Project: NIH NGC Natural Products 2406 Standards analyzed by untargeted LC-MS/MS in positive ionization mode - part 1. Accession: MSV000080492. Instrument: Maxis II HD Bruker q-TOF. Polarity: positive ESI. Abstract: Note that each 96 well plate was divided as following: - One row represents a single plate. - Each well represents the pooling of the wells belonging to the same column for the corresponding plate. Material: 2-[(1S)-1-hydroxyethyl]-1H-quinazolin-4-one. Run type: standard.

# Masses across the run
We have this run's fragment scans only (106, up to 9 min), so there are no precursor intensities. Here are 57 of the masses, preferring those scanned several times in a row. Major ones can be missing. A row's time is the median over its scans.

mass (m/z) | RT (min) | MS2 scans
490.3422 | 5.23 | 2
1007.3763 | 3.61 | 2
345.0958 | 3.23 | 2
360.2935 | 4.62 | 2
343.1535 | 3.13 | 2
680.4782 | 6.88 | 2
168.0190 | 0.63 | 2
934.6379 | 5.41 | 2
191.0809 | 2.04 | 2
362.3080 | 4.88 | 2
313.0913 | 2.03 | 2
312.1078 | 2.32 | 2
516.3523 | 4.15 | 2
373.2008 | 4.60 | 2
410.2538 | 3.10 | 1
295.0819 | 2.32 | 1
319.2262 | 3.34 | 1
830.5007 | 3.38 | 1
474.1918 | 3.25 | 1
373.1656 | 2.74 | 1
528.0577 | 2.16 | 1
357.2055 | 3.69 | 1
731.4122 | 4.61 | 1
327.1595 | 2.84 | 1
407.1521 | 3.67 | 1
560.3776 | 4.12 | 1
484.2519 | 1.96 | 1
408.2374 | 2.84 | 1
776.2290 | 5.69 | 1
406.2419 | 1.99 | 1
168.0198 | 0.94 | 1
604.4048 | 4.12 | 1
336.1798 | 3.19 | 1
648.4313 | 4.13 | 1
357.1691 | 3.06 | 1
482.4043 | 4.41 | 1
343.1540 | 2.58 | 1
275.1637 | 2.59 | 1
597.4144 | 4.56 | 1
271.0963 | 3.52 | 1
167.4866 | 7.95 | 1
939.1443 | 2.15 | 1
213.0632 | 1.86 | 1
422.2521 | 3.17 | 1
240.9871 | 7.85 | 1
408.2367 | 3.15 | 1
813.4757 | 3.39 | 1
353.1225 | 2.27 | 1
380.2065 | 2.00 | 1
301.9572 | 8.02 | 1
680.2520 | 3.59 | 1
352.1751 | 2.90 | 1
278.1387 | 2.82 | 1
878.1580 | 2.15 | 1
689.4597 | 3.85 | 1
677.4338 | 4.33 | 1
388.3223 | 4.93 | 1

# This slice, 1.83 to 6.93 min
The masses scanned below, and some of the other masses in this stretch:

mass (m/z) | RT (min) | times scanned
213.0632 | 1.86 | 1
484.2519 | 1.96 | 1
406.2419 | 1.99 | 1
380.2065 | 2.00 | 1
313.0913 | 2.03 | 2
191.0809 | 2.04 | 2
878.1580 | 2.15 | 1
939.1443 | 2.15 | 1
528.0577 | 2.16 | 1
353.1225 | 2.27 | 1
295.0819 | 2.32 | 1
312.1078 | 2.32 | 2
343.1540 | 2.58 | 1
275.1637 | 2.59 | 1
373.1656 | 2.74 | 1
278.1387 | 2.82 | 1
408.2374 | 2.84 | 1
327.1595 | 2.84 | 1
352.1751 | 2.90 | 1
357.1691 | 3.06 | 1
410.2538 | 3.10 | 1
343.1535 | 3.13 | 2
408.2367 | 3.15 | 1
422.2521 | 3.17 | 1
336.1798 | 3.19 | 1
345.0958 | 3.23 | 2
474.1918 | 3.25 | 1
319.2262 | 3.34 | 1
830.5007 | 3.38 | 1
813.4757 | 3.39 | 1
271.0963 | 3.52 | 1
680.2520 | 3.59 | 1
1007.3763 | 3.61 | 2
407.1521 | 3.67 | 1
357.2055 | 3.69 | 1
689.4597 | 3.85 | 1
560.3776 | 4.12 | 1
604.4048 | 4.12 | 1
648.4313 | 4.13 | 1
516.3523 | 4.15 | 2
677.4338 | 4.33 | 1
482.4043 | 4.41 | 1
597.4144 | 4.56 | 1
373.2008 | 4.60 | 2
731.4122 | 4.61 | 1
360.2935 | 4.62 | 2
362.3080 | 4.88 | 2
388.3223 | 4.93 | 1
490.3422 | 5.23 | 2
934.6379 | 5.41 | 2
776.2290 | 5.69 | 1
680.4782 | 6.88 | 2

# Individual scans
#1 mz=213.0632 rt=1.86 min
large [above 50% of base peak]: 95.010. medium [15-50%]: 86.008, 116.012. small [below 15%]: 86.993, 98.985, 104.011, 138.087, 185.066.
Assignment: [M+Na]+ of C10H10N2O2; best candidate, uncertain: 2-[(1S)-1-hydroxyethyl]-1H-quinazolin-4-one, CC(O)c1nc(O)c2ccccc2n1. Another ion of the same compound would help confirm this.
Assigned peaks: m/z 95.010 C3H4NaO2+; m/z 104.011 C4H3NNaO+

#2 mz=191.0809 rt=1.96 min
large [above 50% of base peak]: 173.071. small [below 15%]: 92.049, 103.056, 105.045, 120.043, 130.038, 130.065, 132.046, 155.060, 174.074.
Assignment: Likely 2-[(1S)-1-hydroxyethyl]-1H-quinazolin-4-one, CC(O)c1nc(O)c2ccccc2n1 (C10H10N2O2, [M+H]+).
Assigned peaks: m/z 92.049 C6H6N+ (C4H5NO2 lost); m/z 105.045 C6H5N2+ (C4H6O2 lost); m/z 120.043 C7H6NO+ (C3H5NO lost); m/z 130.065 C9H8N+ (CH3NO2 lost); m/z 132.046 C8H6NO+ (C2H5NO lost); m/z 155.060 C10H7N2+ (2 H2O lost); m/z 173.071 C10H9N2O+ (H2O lost)
Ranked candidates for C10H10N2O2 [M+H]+: 2-[(1S)-1-hydroxyethyl]-1H-quinazolin-4-one, CC(O)c1nc(O)c2ccccc2n1 (0.79); 4-(2-hydroxyethyl)-3H-quinazolin-2-one, O=c1nc2ccccc2c(CCO)[nH]1 (0.04); something else (0.17)

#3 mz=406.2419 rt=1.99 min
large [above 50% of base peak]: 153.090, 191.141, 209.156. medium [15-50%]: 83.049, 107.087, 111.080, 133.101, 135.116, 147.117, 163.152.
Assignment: Ion C19H36NO8+, likely [M+NH4]+ of C19H32O8; structure open.
Assigned peaks: m/z 83.049 C5H7O+; m/z 107.087 C8H11+; m/z 111.080 C7H11O+; m/z 133.101 C10H13+; m/z 135.116 C10H15+; m/z 147.117 C11H15+; m/z 153.090 C9H13O2+

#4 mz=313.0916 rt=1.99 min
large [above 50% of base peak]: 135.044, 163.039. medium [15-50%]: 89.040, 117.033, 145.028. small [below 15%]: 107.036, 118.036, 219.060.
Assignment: Ion C14H17O8+, likely [M+H]+ of C14H16O8; structure open.
Assigned peaks: m/z 89.040 C7H5+; m/z 117.033 C8H5O+; m/z 135.044 C8H7O2+; m/z 145.028 C9H5O2+; m/z 163.039 C9H7O3+

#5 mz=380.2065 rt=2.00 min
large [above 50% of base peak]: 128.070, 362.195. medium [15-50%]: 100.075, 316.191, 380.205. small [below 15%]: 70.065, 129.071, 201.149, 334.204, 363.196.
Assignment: Ion C20H30NO6+, likely [M+H]+ of C20H29NO6; structure open.
Assigned peaks: m/z 70.065 C4H8N+; m/z 100.075 C5H10NO+; m/z 128.070 C6H10NO2+; m/z 201.149 C11H21O3+; m/z 316.191 C19H26NO3+ (CH2O2 + H2O lost); m/z 334.204 C19H28NO4+ (CH2O2 lost); m/z 362.195 C20H28NO5+ (H2O lost); m/z 380.205 C20H30NO6+ precursor
Ranked candidates for C20H29NO6 [M+H]+: CC1=CCCC(CO)=CC(O)C2C(C1)OC(=O)C2CN1CCCC1C(=O)O (0.18); CC1=CCCC2(C)OC2C2OC(=O)C(CN3CCCC3C(=O)O)C2CC1O (0.10); something else (0.72)

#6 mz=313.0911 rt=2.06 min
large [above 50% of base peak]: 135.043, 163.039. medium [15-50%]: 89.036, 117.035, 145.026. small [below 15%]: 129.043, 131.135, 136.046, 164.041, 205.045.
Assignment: Ion C14H17O8+, likely [M+H]+ of C14H16O8; structure open.
Assigned peaks: m/z 117.035 C8H5O+; m/z 135.043 C8H7O2+; m/z 163.039 C9H7O3+

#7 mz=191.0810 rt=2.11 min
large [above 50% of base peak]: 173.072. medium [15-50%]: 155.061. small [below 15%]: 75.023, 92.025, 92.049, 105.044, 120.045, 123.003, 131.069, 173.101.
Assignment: Likely 2-[(1S)-1-hydroxyethyl]-1H-quinazolin-4-one, CC(O)c1nc(O)c2ccccc2n1 (C10H10N2O2, [M+H]+).
Assigned peaks: m/z 92.049 C6H6N+ (C4H5NO2 lost); m/z 105.044 C6H5N2+ (C4H6O2 lost); m/z 120.045 C7H6NO+ (C3H5NO lost); m/z 155.061 C10H7N2+ (2 H2O lost); m/z 173.072 C10H9N2O+ (H2O lost)
Ranked candidates for C10H10N2O2 [M+H]+: 2-[(1S)-1-hydroxyethyl]-1H-quinazolin-4-one, CC(O)c1nc(O)c2ccccc2n1 (0.78); 4-(2-hydroxyethyl)-3H-quinazolin-2-one, O=c1nc2ccccc2c(CCO)[nH]1 (0.04); something else (0.18)

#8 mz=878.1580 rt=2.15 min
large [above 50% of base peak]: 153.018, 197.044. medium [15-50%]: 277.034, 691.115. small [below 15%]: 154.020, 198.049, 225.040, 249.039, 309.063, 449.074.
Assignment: COC(=O)Cc1c(C(=O)OC2C(OC(=O)c3cc(O)c(O)c(O)c3)OC(COC(=O)c3cc(O)c(O)c(O)c3)C(O)C2OC(=O)c2cc(O)c(O)c(O)c2)cc(O)c(O)c1O or a close isomer (C37H32O24, [M+NH4]+).
Assigned peaks: m/z 153.018 C7H5O4+; m/z 197.044 C9H9O5+; m/z 225.040 C10H9O6+; m/z 249.039 C12H9O6+; m/z 277.034 C13H9O7+; m/z 309.063 C14H13O8+

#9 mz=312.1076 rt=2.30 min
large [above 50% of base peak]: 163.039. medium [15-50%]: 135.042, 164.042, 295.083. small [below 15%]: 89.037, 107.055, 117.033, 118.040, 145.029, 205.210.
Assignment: Ion C14H18NO7+, likely [M+NH4]+ of C14H14O7; structure open.
Assigned peaks: m/z 117.033 C8H5O+; m/z 135.042 C8H7O2+; m/z 145.029 C9H5O2+; m/z 163.039 C9H7O3+; m/z 295.083 C14H15O7+ (NH3 lost)
Ranked candidates for C14H14O7 [M+NH4]+: O=C(C=Cc1ccc(O)c(O)c1)OCC1OC(=O)CC1O (in silico) (0.07); vittarilide-B, CC1OC(=O)C(O)C1OC(=O)C=Cc1ccc(O)c(O)c1 (0.04); CC1(C(=O)O)OC1COC(=O)C=Cc1ccc(O)c(O)c1 (0.04); CC1(O)C(=O)OCC1OC(=O)C=Cc1ccc(O)c(O)c1 (0.03); something else (0.82)

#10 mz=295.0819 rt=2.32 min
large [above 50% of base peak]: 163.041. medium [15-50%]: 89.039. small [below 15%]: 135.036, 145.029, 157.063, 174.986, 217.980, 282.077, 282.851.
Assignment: Elutes with scan 9, and the two masses fit one molecule, C14H14O7, as [M+NH4]+ there and [M+H]+ here. So this ion is probably C14H15O7+.

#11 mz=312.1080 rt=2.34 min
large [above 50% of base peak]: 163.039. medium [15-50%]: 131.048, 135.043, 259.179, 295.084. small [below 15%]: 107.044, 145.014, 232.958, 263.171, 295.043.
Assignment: Ion formula probably C14H18NO7+.
Assigned peaks: m/z 131.048 C9H7O+; m/z 135.043 C8H7O2+; m/z 145.014 C5H5O5+; m/z 163.039 C9H7O3+; m/z 295.084 C14H15O7+ (NH3 lost)

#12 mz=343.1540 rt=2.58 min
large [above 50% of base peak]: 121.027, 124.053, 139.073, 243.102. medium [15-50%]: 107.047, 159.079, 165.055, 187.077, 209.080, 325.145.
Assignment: Ion formula probably C20H23O5+.
Assigned peaks: m/z 107.047 C7H7O+; m/z 121.027 C7H5O2+; m/z 159.079 C11H11O+; m/z 165.055 C9H9O3+; m/z 187.077 C12H11O2+; m/z 209.080 C11H13O4+; m/z 243.102 C15H15O3+; m/z 325.145 C20H21O4+ (H2O lost)

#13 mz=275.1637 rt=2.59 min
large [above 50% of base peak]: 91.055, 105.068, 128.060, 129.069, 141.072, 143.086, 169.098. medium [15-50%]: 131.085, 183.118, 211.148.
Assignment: Ion C17H23O3+, likely [M+H]+ of C17H22O3; structure open.
Assigned peaks: m/z 91.055 C7H7+; m/z 105.068 C8H9+; m/z 129.069 C10H9+; m/z 131.085 C10H11+; m/z 141.072 C11H9+; m/z 143.086 C11H11+; m/z 183.118 C14H15+ (C3H8O3 lost); m/z 211.148 C16H19+ (CH2O2 + H2O lost)

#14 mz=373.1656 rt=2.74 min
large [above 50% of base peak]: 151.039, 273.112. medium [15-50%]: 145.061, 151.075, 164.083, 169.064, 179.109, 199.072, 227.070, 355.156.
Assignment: Ion formula probably C21H25O6+.
Assigned peaks: m/z 151.039 C8H7O3+; m/z 151.075 C9H11O2+; m/z 169.064 C12H9O+; m/z 179.109 C11H15O2+; m/z 227.070 C14H11O3+; m/z 273.112 C16H17O4+; m/z 355.156 C21H23O5+ (H2O lost)

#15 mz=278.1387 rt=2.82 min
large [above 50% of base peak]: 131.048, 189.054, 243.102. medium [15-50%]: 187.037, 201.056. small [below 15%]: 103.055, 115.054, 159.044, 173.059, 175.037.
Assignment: Ion C15H20NO4+, likely [M+NH4]+ of C15H16O4; structure open.
Assigned peaks: m/z 103.055 C8H7+; m/z 115.054 C9H7+; m/z 131.048 C9H7O+; m/z 159.044 C10H7O2+; m/z 173.059 C11H9O2+; m/z 175.037 C10H7O3+; m/z 189.054 C11H9O3+ (C4H11NO lost); m/z 201.056 C12H9O3+; m/z 243.102 C15H15O3+ (H2O + NH3 lost)
Ranked candidates for C15H16O4 [M+NH4]+: Isomeranzin, COc1ccc2ccc(=O)oc2c1CC(=O)C(C)C (0.26); Meranzin, COc1ccc2ccc(=O)oc2c1CC1OC1(C)C (0.07); something else (0.67)

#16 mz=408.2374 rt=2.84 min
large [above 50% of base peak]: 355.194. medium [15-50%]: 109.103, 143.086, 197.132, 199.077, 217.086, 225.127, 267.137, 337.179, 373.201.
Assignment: Ion formula probably C22H34NO6+.
Assigned peaks: m/z 143.086 C11H11+; m/z 197.132 C15H17+; m/z 199.077 C13H11O2+; m/z 217.086 C13H13O3+; m/z 337.179 C22H25O3+; m/z 355.194 C22H27O4+ (2 H2O + NH3 lost); m/z 373.201 C22H29O5+ (H2O + NH3 lost)

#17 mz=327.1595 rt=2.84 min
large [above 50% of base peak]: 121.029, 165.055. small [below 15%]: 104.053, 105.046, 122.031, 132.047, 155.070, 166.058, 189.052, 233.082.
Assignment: Ion C20H23O4+, likely [M+H]+ of C20H22O4; structure open.
Assigned peaks: m/z 121.029 C7H5O2+; m/z 155.070 C8H11O3+; m/z 165.055 C9H9O3+; m/z 233.082 C13H13O4+ (C7H10 lost)

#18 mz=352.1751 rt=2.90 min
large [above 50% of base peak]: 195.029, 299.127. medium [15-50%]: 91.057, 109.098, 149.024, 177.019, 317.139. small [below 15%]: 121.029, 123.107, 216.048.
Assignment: Ion formula probably C18H26NO6+.
Assigned peaks: m/z 121.029 C7H5O2+; m/z 149.024 C8H5O3+; m/z 177.019 C9H5O4+; m/z 195.029 C9H7O5+; m/z 216.048 C8H10NO6+; m/z 299.127 C18H19O4+ (2 H2O + NH3 lost); m/z 317.139 C18H21O5+ (H2O + NH3 lost)

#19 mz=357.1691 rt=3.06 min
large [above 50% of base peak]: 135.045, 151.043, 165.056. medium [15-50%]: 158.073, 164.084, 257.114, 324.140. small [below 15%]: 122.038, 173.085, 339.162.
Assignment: Ion formula C21H25O5+; adduct and structure open.
Assigned peaks: m/z 135.045 C8H7O2+; m/z 165.056 C9H9O3+; m/z 257.114 C16H17O3+; m/z 339.162 C21H23O4+ (H2O lost)

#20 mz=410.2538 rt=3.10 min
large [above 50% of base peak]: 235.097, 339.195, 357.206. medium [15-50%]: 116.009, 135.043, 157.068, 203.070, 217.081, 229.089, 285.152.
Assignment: Ion formula C22H36NO6+; adduct and structure open.
Assigned peaks: m/z 135.043 C8H7O2+; m/z 203.070 C12H11O3+; m/z 235.097 C13H15O4+; m/z 339.195 C22H27O3+; m/z 357.206 C22H29O4+ (2 H2O + NH3 lost)
Ranked candidates for C22H32O6 [M+NH4]+: CC12CCC3C(CCC4(O)CC(O)CCC34O)C1(O)CCC2C1=CC(=O)OC1 (0.19); something else (0.81)

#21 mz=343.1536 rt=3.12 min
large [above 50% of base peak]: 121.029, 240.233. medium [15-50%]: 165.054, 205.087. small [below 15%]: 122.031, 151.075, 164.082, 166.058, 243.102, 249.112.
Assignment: Ion C20H23O5+, likely [M+H]+ of C20H22O5; structure open.
Assigned peaks: m/z 121.029 C7H5O2+; m/z 151.075 C9H11O2+; m/z 165.054 C9H9O3+; m/z 205.087 C12H13O3+; m/z 243.102 C15H15O3+; m/z 249.112 C14H17O4+ (C6H6O lost)

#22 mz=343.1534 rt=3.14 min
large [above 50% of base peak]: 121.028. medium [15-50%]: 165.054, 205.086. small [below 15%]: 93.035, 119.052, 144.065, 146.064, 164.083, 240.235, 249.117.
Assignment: Ion formula C20H23O5+; adduct and structure open.
Assigned peaks: m/z 93.035 C6H5O+; m/z 121.028 C7H5O2+; m/z 165.054 C9H9O3+; m/z 205.086 C12H13O3+

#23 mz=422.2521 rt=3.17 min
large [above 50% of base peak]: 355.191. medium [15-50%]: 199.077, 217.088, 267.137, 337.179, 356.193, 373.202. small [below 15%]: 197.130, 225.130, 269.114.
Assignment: Ion formula probably C23H36NO6+.
Assigned peaks: m/z 199.077 C13H11O2+; m/z 217.088 C13H13O3+; m/z 225.130 C16H17O+; m/z 337.179 C22H25O3+; m/z 355.191 C22H27O4+; m/z 373.202 C22H29O5+

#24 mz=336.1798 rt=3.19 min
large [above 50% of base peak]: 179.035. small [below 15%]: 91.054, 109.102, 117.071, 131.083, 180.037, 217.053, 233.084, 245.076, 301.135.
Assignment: Ion formula probably C18H26NO5+.
Assigned peaks: m/z 91.054 C7H7+; m/z 109.102 C8H13+; m/z 117.071 C9H9+; m/z 179.035 C9H7O4+

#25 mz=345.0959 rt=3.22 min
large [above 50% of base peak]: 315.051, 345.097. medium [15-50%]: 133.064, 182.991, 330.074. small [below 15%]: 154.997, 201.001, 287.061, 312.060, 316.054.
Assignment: Likely Nevadensin, COc1ccc(-c2cc(=O)c3c(O)c(OC)c(O)c(OC)c3o2)cc1 (C18H16O7, [M+H]+).
Assigned peaks: m/z 133.064 C9H9O+; m/z 201.001 C7H5O7+; m/z 315.051 C16H11O7+ (C2H6 lost); m/z 345.097 C18H17O7+ precursor
Ranked candidates for C18H16O7 [M+H]+: Nevadensin, COc1ccc(-c2cc(=O)c3c(O)c(OC)c(O)c(OC)c3o2)cc1 (0.75); something else (0.25)

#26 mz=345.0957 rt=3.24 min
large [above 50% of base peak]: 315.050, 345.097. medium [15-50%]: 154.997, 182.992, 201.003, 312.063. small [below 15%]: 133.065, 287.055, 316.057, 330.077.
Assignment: Likely Nevadensin, COc1ccc(-c2cc(=O)c3c(O)c(OC)c(O)c(OC)c3o2)cc1 (C18H16O7, [M+H]+).
Assigned peaks: m/z 133.065 C9H9O+; m/z 201.003 C7H5O7+; m/z 287.055 C15H11O6+ (C3H6O lost); m/z 315.050 C16H11O7+ (C2H6 lost); m/z 345.097 C18H17O7+ precursor
Ranked candidates for C18H16O7 [M+H]+: Nevadensin, COc1ccc(-c2cc(=O)c3c(O)c(OC)c(O)c(OC)c3o2)cc1 (0.76); something else (0.24)

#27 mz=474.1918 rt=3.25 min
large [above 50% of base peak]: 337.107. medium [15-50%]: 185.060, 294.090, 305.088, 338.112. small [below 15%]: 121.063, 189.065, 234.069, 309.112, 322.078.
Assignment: Ion formula probably C28H28NO6+.
Assigned peaks: m/z 121.063 C8H9O+; m/z 185.060 C12H9O2+; m/z 294.090 C21H12NO+; m/z 309.112 C19H17O4+; m/z 337.107 C20H17O5+

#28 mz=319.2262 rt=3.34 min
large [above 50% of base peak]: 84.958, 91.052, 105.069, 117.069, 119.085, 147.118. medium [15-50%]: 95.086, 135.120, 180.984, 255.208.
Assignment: Ion formula C20H31O3+; adduct and structure open.
Assigned peaks: m/z 95.086 C7H11+; m/z 105.069 C8H9+; m/z 117.069 C9H9+; m/z 119.085 C9H11+; m/z 147.118 C11H15+; m/z 255.208 C19H27+ (CH2O2 + H2O lost)
Ranked candidates for C20H30O3 [M+H]+: Tripterifordin, CC1(O)CC23CCC4C5(C)CCCC4(COC5=O)C2CCC1C3 (0.07); 14-deoxycrassin, C=C1C(=O)OC2CC1CCC(C)=CCCC(C)=CCCC2(C)O (0.04); something else (0.89)

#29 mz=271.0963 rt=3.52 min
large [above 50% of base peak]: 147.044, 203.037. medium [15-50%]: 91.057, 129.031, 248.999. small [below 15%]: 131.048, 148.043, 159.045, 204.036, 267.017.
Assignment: Ion formula C16H15O4+; adduct and structure open. Some main peaks are unassigned, so the spectrum may be mixed.

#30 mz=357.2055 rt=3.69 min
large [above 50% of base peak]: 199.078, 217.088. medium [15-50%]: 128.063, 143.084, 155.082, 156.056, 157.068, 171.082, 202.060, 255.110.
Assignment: Ion formula C22H29O4+; adduct and structure open. This scan alone may not settle the call. Some main peaks are unassigned, so the spectrum may be mixed.

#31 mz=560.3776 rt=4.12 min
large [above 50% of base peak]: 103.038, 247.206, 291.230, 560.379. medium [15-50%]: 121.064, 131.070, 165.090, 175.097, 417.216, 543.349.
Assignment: Ion formula C29H54NO9+; adduct and structure open.
Assigned peaks: m/z 103.038 C4H7O3+; m/z 121.064 C8H9O+; m/z 131.070 C6H11O3+; m/z 165.090 C10H13O2+; m/z 175.097 C8H15O4+; m/z 247.206 C17H27O+; m/z 291.230 C19H31O2+; m/z 417.216 C20H33O9+; m/z 543.349 C29H51O9+ (NH3 lost); m/z 560.379 C29H54NO9+ precursor

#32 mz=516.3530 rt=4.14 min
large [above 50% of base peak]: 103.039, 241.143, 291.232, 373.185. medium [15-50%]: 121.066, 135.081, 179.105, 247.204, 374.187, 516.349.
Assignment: [M+NH4]+ of C27H46O8; a weak lead is CCCCCCCCCc1ccc(OCCOCCOCCOCCOCCOCC(=O)O)cc1 or something close to it.
Assigned peaks: m/z 103.039 C4H7O3+; m/z 121.066 C8H9O+; m/z 135.081 C9H11O+; m/z 179.105 C11H15O2+; m/z 241.143 C13H21O4+; m/z 247.204 C17H27O+; m/z 291.232 C19H31O2+; m/z 373.185 C18H29O8+; m/z 516.349 C27H50NO8+ precursor
Ranked candidates for C27H46O8 [M+NH4]+: CCCCCCCCCc1ccc(OCCOCCOCCOCCOCCOCC(=O)O)cc1 (0.42); CCC(C)CCC(CC)c1ccc(OCCOCCOCCOCCOCCOCC(=O)O)cc1 (0.08); something else (0.50)

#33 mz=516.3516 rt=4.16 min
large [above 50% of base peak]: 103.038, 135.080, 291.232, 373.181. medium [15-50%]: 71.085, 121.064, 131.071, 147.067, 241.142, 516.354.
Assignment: Ion formula C27H50NO8+; adduct and structure open.
Assigned peaks: m/z 71.085 C5H11+; m/z 103.038 C4H7O3+; m/z 121.064 C8H9O+; m/z 131.071 C6H11O3+; m/z 135.080 C9H11O+; m/z 241.142 C13H21O4+; m/z 291.232 C19H31O2+; m/z 516.354 C27H50NO8+ precursor

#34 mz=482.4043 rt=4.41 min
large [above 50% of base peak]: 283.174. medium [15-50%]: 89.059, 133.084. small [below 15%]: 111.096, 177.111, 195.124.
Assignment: Ion C25H56NO7+, likely [M+NH4]+ of C25H52O7; structure open.
Assigned peaks: m/z 195.124 C8H19O5+; m/z 283.174 C12H27O7+
Ranked candidates for C25H52O7 [M+NH4]+: CCCCCCCCCCCCCOCCOCCOCCOCCOCCOCCO (0.50); something else (0.50)

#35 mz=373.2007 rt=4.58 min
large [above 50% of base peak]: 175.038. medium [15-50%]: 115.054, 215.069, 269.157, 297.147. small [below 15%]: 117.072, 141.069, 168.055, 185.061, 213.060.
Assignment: Ion formula probably C22H29O5+.
Assigned peaks: m/z 115.054 C9H7+; m/z 141.069 C11H9+; m/z 175.038 C10H7O3+; m/z 185.061 C12H9O2+; m/z 215.069 C13H11O3+; m/z 269.157 C18H21O2+; m/z 297.147 C19H21O3+ (C3H8O2 lost)

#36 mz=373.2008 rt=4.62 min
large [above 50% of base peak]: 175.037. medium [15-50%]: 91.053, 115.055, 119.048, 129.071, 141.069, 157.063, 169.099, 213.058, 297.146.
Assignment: Ion formula probably C22H29O5+.
Assigned peaks: m/z 91.053 C7H7+; m/z 115.055 C9H7+; m/z 119.048 C8H7O+; m/z 129.071 C10H9+; m/z 141.069 C11H9+; m/z 175.037 C10H7O3+; m/z 297.146 C19H21O3+ (C3H8O2 lost)
Ranked candidates for C22H28O5 [M+H]+: 16-phenyl tetranor Prostaglandin E2, O=C(O)CCCC=CCC1C(=O)CC(O)C1C=CC(O)Cc1ccccc1 (0.10); CCCCCCOC(=O)C12OC1(CC=C(C)C)C(O)c1ccccc1C2=O (in silico) (0.04); something else (0.86)

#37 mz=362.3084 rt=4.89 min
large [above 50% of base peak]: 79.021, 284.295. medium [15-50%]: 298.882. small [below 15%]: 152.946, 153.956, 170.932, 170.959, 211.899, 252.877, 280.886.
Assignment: Ion formula probably C23H40NO2+. This scan alone may not settle the call.

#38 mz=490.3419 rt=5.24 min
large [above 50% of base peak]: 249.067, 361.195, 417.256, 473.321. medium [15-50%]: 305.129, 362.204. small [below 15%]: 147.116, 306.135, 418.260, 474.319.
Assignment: Ion formula probably C29H49NO3P+. Likely class: Benzene and substituted derivatives.
Assigned peaks: m/z 147.116 C11H15+; m/z 305.129 C17H22O3P+; m/z 361.195 C21H30O3P+; m/z 417.256 C25H38O3P+ (C4H11N lost); m/z 473.321 C29H46O3P+ (NH3 lost)

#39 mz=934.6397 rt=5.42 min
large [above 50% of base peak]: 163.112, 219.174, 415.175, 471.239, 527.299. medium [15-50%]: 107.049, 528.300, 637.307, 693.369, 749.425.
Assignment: Likely CC(C)(C)c1cc(CCC(=O)OCC(CO)(COC(=O)CCc2cc(C(C)(C)C)c(O)c(C(C)(C)C)c2)COC(=O)CCc2cc(C(C)(C)C)c(O)c(C(C)(C)C)c2)cc(C(C)(C)C)c1O (C56H84O10, [M+NH4]+).
Assigned peaks: m/z 107.049 C7H7O+ hydroxybenzyl; m/z 163.112 C11H15O+; m/z 219.174 C15H23O+ from *Cc1cc(C(C)(C)C)c(O)c(C(C)(C)C)c1; m/z 415.175 C23H27O7+; m/z 471.239 C27H35O7+; m/z 527.299 C31H43O7+; m/z 637.307 C36H45O10+; m/z 693.369 C40H53O10+; m/z 749.425 C44H61O10+
Ranked candidates for C56H84O10 [M+NH4]+: CC(C)(C)c1cc(CCC(=O)OCC(CO)(COC(=O)CCc2cc(C(C)(C)C)c(O)c(C(C)(C)C)c2)COC(=O)CCc2cc(C(C)(C)C)c(O)c(C(C)(C)C)c2)cc(C(C)(C)C)c1O (0.74); something else (0.26)

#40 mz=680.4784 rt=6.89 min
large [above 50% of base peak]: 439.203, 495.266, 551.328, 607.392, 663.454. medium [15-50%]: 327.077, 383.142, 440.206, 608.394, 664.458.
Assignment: Likely Tris(2,4-di-tert-butylphenyl)phosphate, CC(C)(C)c1ccc(OP(=O)(Oc2ccc(C(C)(C)C)cc2C(C)(C)C)Oc2ccc(C(C)(C)C)cc2C(C)(C)C)c(C(C)(C)C)c1 (C42H63O4P, [M+NH4]+).
Assigned peaks: m/z 383.142 C22H24O4P+; m/z 439.203 C26H32O4P+; m/z 495.266 C30H40O4P+; m/z 551.328 C34H48O4P+; m/z 607.392 C38H56O4P+ (C4H11N lost); m/z 663.454 C42H64O4P+ (NH3 lost)
Ranked candidates for C42H63O4P [M+NH4]+: Tris(2,4-di-tert-butylphenyl)phosphate, CC(C)(C)c1ccc(OP(=O)(Oc2ccc(C(C)(C)C)cc2C(C)(C)C)Oc2ccc(C(C)(C)C)cc2C(C)(C)C)c(C(C)(C)C)c1 (0.85); something else (0.15)

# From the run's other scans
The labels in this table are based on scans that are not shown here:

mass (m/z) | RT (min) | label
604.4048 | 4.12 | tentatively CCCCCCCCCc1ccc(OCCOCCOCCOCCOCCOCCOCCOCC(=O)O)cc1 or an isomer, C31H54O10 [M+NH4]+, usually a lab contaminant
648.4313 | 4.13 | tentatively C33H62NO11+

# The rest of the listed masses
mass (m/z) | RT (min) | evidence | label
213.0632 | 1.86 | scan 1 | tentatively 2-[(1S)-1-hydroxyethyl]-1H-quinazolin-4-one, C10H10N2O2 [M+Na]+
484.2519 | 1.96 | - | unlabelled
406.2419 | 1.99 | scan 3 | probably C19H32O8 [M+NH4]+
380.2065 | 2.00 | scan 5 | probably C20H29NO6 [M+H]+
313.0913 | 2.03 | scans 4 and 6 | probably C14H16O8 [M+H]+
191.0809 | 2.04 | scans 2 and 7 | likely 2-[(1S)-1-hydroxyethyl]-1H-quinazolin-4-one, C10H10N2O2 [M+H]+
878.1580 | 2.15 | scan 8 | COC(=O)Cc1c(C(=O)OC2C(OC(=O)c3cc(O)c(O)c(O)c3)OC(COC(=O)c3cc(O)c(O)c(O)c3)C(O)C2OC(=O)c2cc(O)c(O)c(O)c2)cc(O)c(O)c1O or an isomer, C37H32O24 [M+NH4]+
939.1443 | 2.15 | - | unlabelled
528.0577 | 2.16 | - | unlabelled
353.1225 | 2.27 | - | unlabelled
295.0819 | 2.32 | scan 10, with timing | probably [M+H]+ of the molecule that gives 312.1078 (C14H14O7)
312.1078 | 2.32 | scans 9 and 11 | probably C14H14O7 [M+NH4]+
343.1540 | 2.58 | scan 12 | tentatively C20H23O5+
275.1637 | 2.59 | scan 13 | probably C17H22O3 [M+H]+
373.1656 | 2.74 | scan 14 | tentatively C21H25O6+
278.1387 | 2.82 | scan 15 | probably C15H16O4 [M+NH4]+
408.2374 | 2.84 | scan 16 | tentatively C22H34NO6+
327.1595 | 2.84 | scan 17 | probably C20H22O4 [M+H]+
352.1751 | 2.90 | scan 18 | tentatively C18H26NO6+
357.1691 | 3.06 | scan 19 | C21H25O5+
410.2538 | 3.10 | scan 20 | C22H36NO6+
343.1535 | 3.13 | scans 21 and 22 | probably C20H22O5 [M+H]+
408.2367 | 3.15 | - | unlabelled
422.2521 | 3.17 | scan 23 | tentatively C23H36NO6+
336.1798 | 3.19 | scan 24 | tentatively C18H26NO5+
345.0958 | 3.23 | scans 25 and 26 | likely Nevadensin, C18H16O7 [M+H]+
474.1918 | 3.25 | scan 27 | tentatively C28H28NO6+
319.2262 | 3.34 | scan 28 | C20H31O3+
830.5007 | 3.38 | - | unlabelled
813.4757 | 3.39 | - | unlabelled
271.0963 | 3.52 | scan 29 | probably C16H15O4+ (the spectrum may be mixed)
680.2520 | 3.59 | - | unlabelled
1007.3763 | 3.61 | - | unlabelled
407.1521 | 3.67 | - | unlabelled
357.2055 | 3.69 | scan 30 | probably C22H29O4+ (the spectrum may be mixed)
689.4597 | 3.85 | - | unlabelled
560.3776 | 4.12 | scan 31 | C29H54NO9+
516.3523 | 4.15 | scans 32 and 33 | tentatively CCCCCCCCCc1ccc(OCCOCCOCCOCCOCCOCC(=O)O)cc1 or an isomer, C27H46O8 [M+NH4]+, usually a lab contaminant
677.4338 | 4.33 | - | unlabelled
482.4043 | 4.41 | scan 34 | probably C25H52O7 [M+NH4]+
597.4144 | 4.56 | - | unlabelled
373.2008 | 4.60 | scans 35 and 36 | tentatively C22H29O5+
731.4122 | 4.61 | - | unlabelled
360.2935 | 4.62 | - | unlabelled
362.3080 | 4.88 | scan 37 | tentatively C23H40NO2+
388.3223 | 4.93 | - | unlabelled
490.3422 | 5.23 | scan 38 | tentatively C29H49NO3P+
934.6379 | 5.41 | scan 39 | likely CC(C)(C)c1cc(CCC(=O)OCC(CO)(COC(=O)CCc2cc(C(C)(C)C)c(O)c(C(C)(C)C)c2)COC(=O)CCc2cc(C(C)(C)C)c(O)c(C(C)(C)C)c2)cc(C(C)(C)C)c1O, C56H84O10 [M+NH4]+, usually a lab contaminant
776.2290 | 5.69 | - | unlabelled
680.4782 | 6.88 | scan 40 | likely Tris(2,4-di-tert-butylphenyl)phosphate, C42H63O4P [M+NH4]+, usually a lab contaminant

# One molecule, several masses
- At 2.32 min, 2 masses probably come from one molecule, C14H14O7: 312.1078 [M+NH4]+ and 295.0819 [M+H]+.